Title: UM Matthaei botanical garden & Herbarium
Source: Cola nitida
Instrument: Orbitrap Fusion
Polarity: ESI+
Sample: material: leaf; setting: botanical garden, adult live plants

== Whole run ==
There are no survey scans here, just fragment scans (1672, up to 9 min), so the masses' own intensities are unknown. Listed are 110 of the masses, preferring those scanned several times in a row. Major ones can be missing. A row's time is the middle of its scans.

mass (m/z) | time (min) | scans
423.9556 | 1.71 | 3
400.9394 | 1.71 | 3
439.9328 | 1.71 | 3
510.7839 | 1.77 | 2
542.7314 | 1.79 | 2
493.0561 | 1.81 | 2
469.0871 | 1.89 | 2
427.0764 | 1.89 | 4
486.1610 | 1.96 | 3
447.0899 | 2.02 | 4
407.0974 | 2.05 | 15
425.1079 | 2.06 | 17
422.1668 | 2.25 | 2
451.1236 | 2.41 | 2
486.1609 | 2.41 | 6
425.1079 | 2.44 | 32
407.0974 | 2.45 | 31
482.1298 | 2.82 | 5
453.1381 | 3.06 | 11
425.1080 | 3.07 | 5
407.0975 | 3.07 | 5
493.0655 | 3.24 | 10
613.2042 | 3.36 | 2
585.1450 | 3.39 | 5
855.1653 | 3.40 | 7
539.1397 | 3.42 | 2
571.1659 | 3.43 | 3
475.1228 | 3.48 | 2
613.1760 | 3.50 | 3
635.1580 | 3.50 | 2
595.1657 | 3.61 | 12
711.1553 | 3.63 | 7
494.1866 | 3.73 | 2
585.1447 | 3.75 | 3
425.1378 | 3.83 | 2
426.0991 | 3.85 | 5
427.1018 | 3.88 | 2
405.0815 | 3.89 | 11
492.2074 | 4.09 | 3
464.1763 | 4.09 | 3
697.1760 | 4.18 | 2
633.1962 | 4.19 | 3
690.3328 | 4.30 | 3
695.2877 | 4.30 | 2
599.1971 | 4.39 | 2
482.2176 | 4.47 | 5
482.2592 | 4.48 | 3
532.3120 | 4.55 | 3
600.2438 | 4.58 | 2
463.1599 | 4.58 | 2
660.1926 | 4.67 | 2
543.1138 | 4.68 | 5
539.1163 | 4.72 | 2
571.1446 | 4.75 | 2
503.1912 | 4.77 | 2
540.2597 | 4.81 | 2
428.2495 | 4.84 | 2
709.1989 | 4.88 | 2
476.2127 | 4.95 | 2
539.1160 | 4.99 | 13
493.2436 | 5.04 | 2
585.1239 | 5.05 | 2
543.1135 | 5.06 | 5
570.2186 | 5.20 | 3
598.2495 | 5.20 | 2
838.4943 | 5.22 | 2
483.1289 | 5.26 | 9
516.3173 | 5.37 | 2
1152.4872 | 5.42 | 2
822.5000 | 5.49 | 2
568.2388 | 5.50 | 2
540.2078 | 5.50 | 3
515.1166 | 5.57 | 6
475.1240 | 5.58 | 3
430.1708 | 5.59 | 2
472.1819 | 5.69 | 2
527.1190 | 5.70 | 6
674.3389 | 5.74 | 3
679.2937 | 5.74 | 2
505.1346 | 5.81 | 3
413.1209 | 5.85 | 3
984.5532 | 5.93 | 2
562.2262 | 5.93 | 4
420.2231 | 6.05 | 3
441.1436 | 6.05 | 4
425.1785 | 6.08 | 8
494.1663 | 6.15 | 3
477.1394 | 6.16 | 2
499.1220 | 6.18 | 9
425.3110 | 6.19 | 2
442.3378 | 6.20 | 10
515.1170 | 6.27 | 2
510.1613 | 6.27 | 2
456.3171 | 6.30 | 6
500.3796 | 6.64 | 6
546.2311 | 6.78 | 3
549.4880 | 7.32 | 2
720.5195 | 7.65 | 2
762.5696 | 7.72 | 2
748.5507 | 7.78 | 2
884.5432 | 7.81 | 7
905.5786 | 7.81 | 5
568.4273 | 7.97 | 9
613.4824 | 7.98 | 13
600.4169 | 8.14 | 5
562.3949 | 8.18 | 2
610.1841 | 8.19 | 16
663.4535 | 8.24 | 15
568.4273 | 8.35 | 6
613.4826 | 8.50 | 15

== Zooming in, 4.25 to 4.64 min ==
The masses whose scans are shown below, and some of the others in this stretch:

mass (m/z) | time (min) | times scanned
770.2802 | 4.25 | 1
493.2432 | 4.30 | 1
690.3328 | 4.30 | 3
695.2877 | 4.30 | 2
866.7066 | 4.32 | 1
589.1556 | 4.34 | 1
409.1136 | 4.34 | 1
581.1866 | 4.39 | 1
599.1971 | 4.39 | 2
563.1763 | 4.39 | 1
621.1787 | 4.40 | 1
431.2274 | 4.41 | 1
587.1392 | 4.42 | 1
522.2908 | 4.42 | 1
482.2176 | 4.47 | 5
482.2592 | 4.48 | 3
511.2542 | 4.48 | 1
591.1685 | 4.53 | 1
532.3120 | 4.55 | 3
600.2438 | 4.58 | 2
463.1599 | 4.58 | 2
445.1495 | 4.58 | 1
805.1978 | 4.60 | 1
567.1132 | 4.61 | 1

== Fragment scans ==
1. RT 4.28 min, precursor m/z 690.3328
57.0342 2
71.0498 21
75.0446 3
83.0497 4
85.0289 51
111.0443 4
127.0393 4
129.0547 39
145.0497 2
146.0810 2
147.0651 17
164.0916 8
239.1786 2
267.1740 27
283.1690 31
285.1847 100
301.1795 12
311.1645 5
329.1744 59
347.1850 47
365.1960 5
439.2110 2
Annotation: Ion C32H52NO15+, likely [M+NH4]+ of C32H48O15; structure open. Estimated probability 0.99.

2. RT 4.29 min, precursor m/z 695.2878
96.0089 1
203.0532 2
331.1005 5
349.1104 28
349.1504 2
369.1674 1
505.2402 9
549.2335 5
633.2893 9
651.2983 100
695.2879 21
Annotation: Comes out with scan 1, and the two masses fit one molecule, C32H48O15, as [M+NH4]+ there and [M+Na]+ here. The ion is then C32H48NaO15+.

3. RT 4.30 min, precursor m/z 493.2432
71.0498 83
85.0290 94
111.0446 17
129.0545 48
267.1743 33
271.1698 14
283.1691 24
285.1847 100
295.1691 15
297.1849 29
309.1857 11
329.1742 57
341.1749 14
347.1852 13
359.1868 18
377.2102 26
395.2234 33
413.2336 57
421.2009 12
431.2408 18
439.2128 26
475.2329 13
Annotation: Losses from the precursor: H2O to 475.2329, 3 H2O to 439.2128, C6H10O4 to 347.1852. Fragments: 285.1847 C19H25O2+, 85.0290 C4H5O2+. Ion C26H37O9+, likely [M+H]+ of C26H36O9; structure open. Estimated probability 0.82.

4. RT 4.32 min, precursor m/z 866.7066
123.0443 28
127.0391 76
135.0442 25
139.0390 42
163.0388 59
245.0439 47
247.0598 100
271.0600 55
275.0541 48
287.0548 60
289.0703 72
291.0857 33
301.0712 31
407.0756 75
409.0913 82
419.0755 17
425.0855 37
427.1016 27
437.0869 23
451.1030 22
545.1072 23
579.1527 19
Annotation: Low-mass fragments fit 139.0390 C7H7O3+, 127.0391 C6H7O3+, 123.0443 C7H7O2+. No confident formula. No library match.

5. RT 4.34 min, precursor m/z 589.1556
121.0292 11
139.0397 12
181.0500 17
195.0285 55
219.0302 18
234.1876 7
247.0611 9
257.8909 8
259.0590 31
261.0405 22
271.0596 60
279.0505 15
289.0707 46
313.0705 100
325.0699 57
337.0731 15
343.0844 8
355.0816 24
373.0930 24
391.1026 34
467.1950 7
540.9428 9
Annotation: Assigned ions: 313.0705 C17H13O6+, 271.0596 C15H11O5+. Ion formula probably C28H29O14+. Estimated probability 0.68.

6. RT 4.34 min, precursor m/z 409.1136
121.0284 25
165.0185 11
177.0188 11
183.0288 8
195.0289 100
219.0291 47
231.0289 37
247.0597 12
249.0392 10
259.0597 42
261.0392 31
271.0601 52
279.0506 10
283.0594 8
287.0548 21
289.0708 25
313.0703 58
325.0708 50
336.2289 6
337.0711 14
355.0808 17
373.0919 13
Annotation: [M+H]+, C19H20O10, c1(O)cc(O)c(C2OC(CO)C(O)C(O)C2O)c(O)c1C(=O)c1ccc(O)cc1, 1,5-anhydro-1-[2,4,6-trihydroxy-3-(4-hydroxybenzoyl)phenyl]-d-glucitol [level 2]

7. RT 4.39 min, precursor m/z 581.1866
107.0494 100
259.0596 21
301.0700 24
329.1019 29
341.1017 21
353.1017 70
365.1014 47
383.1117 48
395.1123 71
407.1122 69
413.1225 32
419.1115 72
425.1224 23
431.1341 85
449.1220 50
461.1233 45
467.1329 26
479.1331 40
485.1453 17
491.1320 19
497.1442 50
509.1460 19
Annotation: Ion C27H33O14+, likely [M+H]+ of C27H32O14; structure open. Estimated probability 0.81.
Ranked candidates for C27H34O15 [M+H-H2O]+:
Phloretin + C-Hex, C-Hex, O=C(CCc1ccc(O)cc1)c1c(O)c(C2OC(CO)C(O)C(O)C2O)c(O)c(C2OC(CO)C(O)C(O)C2O)c1O, p=0.10
none of these, p=0.90

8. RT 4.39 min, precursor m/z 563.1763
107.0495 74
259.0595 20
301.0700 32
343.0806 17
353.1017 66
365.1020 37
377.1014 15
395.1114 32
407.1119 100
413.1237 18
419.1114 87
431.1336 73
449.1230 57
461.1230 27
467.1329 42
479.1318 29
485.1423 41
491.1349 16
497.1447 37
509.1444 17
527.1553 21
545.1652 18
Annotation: Appears at about the same time as scan 7, and together they fit one molecule, C27H32O14, as [M+H]+ there and [M+H-H2O]+ here. The ion is then C27H31O13+.

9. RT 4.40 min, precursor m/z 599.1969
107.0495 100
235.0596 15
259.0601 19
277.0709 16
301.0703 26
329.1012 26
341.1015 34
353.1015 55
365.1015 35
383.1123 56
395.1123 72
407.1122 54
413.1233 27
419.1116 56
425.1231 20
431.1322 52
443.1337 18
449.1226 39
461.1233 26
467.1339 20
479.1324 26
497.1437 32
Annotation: Assigned product ions: 497.1437 C26H25O10+, 467.1339 C25H23O9+, 449.1226 C25H21O8+, 341.1015 C19H17O6+, 301.0703 C16H13O6+, 107.0495 C7H7O+. Likely Phloretin + C-Hex, C-Hex, O=C(CCc1ccc(O)cc1)c1c(O)c(C2OC(CO)C(O)C(O)C2O)c(O)c(C2OC(CO)C(O)C(O)C2O)c1O (C27H34O15, [M+H]+).

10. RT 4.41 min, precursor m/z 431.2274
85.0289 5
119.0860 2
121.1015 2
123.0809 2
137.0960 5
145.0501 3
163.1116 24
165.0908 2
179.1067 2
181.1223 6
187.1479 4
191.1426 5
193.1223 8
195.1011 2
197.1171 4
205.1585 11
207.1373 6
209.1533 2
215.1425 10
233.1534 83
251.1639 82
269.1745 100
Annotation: Ion C21H35O9+, likely [M+H]+ of C21H34O9; structure open. Estimated probability 0.93. Class: Prenol lipids.
Ranked candidates for C21H34O9 [M+H]+:
CC1=C2CC(=O)C(C)C2CC(O)(C(C)(C)O)C(OC2OC(CO)C(O)C(O)C2O)C1, p=0.08
CC1=C2CC(O)(C(C)(C)O)C(OC3OC(CO)C(O)C(O)C3O)CCC2C(C)C1=O, p=0.04
none of these, p=0.88

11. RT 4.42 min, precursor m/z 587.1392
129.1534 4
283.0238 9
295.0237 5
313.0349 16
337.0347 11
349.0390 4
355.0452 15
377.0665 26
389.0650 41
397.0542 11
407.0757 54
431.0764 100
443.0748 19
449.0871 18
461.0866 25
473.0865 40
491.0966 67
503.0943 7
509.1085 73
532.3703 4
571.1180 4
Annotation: Losses from the precursor: C6H12O6 to 407.0757. Ion C26H28NaO14+, likely [M+Na]+ of C26H28O14; structure open. A better scan would help confirm this. Estimated probability 0.80.
Ranked candidates for C26H28O14 [M+Na]+:
O=c1cc(-c2ccc(O)cc2)oc2cc(OC3OC(CO)C(O)C(O)C3O)c(C3OCC(O)C(O)C3O)c(O)c12, p=0.31
none of these, p=0.69

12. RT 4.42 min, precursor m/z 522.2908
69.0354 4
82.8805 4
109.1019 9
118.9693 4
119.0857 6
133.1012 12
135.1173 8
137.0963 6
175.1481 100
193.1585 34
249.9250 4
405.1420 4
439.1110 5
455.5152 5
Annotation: Ion C24H44NO11+, likely [M+NH4]+ of C24H40O11; structure open. Estimated probability 0.94. Class: Fatty Acyls.

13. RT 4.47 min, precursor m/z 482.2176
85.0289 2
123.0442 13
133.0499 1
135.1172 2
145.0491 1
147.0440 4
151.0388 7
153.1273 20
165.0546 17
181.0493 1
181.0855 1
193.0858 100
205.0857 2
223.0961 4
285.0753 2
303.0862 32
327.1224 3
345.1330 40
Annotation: Peaks explained: 345.1330 C19H21O6+, 303.0862 C16H15O6+, 193.0858 C11H13O3+, 153.1273 C10H17O+. Ion formula probably C27H32NO7+. Estimated probability 0.57.

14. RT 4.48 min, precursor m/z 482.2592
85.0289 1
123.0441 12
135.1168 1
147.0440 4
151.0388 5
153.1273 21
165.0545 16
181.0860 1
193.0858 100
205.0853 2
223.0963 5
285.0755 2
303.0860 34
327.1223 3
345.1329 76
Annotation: Ion C21H40NO11+, likely [M+NH4]+ of C21H36O11; structure open. Estimated probability 0.93.

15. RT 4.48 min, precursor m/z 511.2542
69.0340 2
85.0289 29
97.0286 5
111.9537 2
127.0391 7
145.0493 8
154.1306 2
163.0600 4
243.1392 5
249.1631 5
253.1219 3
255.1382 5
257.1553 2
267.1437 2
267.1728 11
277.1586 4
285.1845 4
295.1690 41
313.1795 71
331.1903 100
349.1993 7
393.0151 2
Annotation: Losses from the precursor: C6H12O6 to 331.1903. Ion C26H39O10+, likely [M+H]+ of C26H38O10; structure open. Estimated probability 0.88.

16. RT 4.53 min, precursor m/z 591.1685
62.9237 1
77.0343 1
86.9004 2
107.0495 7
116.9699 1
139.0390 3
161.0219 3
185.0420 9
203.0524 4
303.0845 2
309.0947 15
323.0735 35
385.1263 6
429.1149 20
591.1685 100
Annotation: Assigned ions: 429.1149 C20H22NaO9+, 323.0735 C13H16NaO8+. Ion C26H32NaO14+, likely [M+Na]+ of C26H32O14; structure open. Estimated probability 0.98. Class: Organooxygen compounds.
Ranked candidates for C26H32O14 [M+Na]+:
Virgaureoside A, O=C(OCc1ccccc1OC1OC(CO)C(O)C(O)C1O)c1ccccc1OC1OC(CO)C(O)C(O)C1O, p=0.48
none of these, p=0.52

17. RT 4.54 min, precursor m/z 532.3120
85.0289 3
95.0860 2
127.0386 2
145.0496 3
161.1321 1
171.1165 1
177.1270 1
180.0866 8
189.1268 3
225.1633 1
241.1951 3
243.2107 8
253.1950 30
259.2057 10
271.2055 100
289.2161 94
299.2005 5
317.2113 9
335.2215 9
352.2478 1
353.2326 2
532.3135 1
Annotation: Tentatively CC1(CCOC2OC(CO)C(O)C(O)C2O)CCC23OC2(C1)C(O)CC1C(C)(C(=O)O)CCCC13C or a related isomer (C26H42O10, [M+NH4]+). Estimated probability 0.60.
Ranked candidates for C26H42O10 [M+NH4]+:
CC1(CCOC2OC(CO)C(O)C(O)C2O)CCC23OC2(C1)C(O)CC1C(C)(C(=O)O)CCCC13C, p=0.20
CC1(CCOC2OC(CO)C(O)C(O)C2O)CCC2(O)C(CC(=O)C3C(C)(C(=O)O)CCCC32C)C1, p=0.07
CC12CCC3C(CC(O)C4C(C)(C(=O)O)CCCC34C)(C1)OC2COC1OC(CO)C(O)C(O)C1O, p=0.06
none of these, p=0.67

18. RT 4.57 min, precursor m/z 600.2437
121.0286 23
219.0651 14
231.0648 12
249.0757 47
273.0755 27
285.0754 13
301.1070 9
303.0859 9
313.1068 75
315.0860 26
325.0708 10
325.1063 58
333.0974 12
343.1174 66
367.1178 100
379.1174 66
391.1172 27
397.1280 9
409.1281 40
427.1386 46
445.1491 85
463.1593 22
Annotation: Fragment formulas: 445.1491 C23H25O9+, 379.1174 C22H19O6+, 367.1178 C21H19O6+, 343.1174 C19H19O6+, 313.1068 C18H17O5+, 249.0757 C13H13O5+. Ion C31H38NO11+, likely [M+NH4]+ of C31H34O11; structure open. Estimated probability 0.95.

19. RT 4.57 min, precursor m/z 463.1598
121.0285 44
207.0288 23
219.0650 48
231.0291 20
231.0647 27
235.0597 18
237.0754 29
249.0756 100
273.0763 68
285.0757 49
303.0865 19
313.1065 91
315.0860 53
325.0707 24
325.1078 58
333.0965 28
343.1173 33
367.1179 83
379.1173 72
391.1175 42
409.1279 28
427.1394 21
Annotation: The ion is C23H27O10+. Estimated probability 0.99.

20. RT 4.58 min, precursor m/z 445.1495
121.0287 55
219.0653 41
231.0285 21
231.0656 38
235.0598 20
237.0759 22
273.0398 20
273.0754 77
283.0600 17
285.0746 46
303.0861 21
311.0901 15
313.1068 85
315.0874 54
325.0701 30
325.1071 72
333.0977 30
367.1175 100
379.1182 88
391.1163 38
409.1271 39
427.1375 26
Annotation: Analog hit: 1,5-anhydro-1-[2,4,6-trihydroxy-3-(4-hydroxybenzoyl)phenyl]-d-glucitol | O=C(c1ccc(O)cc1)c1c(O)cc(O)c(C2OC(CO)C(O)C(O)C2O)c1O | [M+H-H2O]+ | delta +54.0470 | +C4H6. (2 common, 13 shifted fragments) That gives C23H25O9+. The scaffold is a hypothesis.

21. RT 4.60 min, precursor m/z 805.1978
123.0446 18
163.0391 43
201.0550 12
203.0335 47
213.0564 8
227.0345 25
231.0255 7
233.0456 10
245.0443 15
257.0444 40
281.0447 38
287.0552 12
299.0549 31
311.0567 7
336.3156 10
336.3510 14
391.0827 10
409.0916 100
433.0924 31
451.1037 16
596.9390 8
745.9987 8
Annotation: Ion formula probably C40H37O18+. Estimated probability 0.64.

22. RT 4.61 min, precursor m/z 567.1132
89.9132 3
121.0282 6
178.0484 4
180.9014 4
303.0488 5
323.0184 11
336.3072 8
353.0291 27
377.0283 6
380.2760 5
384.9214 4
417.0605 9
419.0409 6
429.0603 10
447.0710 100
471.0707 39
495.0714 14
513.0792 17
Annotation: Ion formula probably C23H28NaO13S+. Another ion of the same compound would help confirm this.

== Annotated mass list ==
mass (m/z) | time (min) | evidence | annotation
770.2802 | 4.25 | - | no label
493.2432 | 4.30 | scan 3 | probably C26H36O9 [M+H]+
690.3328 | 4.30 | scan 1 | probably C32H48O15 [M+NH4]+
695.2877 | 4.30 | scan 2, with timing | probably [M+Na]+ of the molecule that gives 690.3328 (C32H48O15)
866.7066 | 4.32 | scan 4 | no label
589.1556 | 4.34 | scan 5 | tentatively C28H29O14+
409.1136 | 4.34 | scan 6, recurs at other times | putatively 1,5-anhydro-1-[2,4,6-trihydroxy-3-(4-hydroxybenzoyl)phenyl]-d-glucitol, C19H20O10 [M+H]+ (perhaps background, or a peak's tail)
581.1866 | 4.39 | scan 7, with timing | probably [M+H-H2O]+ of the molecule that gives 599.1971 (likely Phloretin + C-Hex, C-Hex)
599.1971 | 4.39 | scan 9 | likely Phloretin + C-Hex, C-Hex, C27H34O15 [M+H]+
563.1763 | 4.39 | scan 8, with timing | probably [M+H-2H2O]+ of the molecule that gives 599.1971 (likely Phloretin + C-Hex, C-Hex)
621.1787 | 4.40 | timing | probably [M+Na]+ of the molecule that gives 599.1971 (likely Phloretin + C-Hex, C-Hex)
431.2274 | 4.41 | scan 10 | probably C21H34O9 [M+H]+
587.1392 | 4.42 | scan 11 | probably C26H28O14 [M+Na]+
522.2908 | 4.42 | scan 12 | probably C24H40O11 [M+NH4]+
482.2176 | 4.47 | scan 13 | tentatively C27H32NO7+
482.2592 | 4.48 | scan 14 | probably C21H36O11 [M+NH4]+
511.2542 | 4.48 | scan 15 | probably C26H38O10 [M+H]+
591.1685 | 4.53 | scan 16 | probably C26H32O14 [M+Na]+
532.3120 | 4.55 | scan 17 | tentatively CC1(CCOC2OC(CO)C(O)C(O)C2O)CCC23OC2(C1)C(O)CC1C(C)(C(=O)O)CCCC13C or an isomer, C26H42O10 [M+NH4]+
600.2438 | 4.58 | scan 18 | probably C31H34O11 [M+NH4]+
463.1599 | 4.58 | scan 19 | C23H27O10+
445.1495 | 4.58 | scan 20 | C23H25O9+
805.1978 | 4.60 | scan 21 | tentatively C40H37O18+
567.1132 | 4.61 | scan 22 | tentatively C23H28NaO13S+

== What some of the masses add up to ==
- At 4.30 min, 2 masses probably come from one molecule, C32H48O15: 690.3328 [M+NH4]+ and 695.2877 [M+Na]+.
- At 4.39 min, 4 masses probably come from one molecule, likely Phloretin + C-Hex, C-Hex (C27H34O15): 599.1971 [M+H]+, 621.1787 [M+Na]+, 581.1866 [M+H-H2O]+ and 563.1763 [M+H-2H2O]+.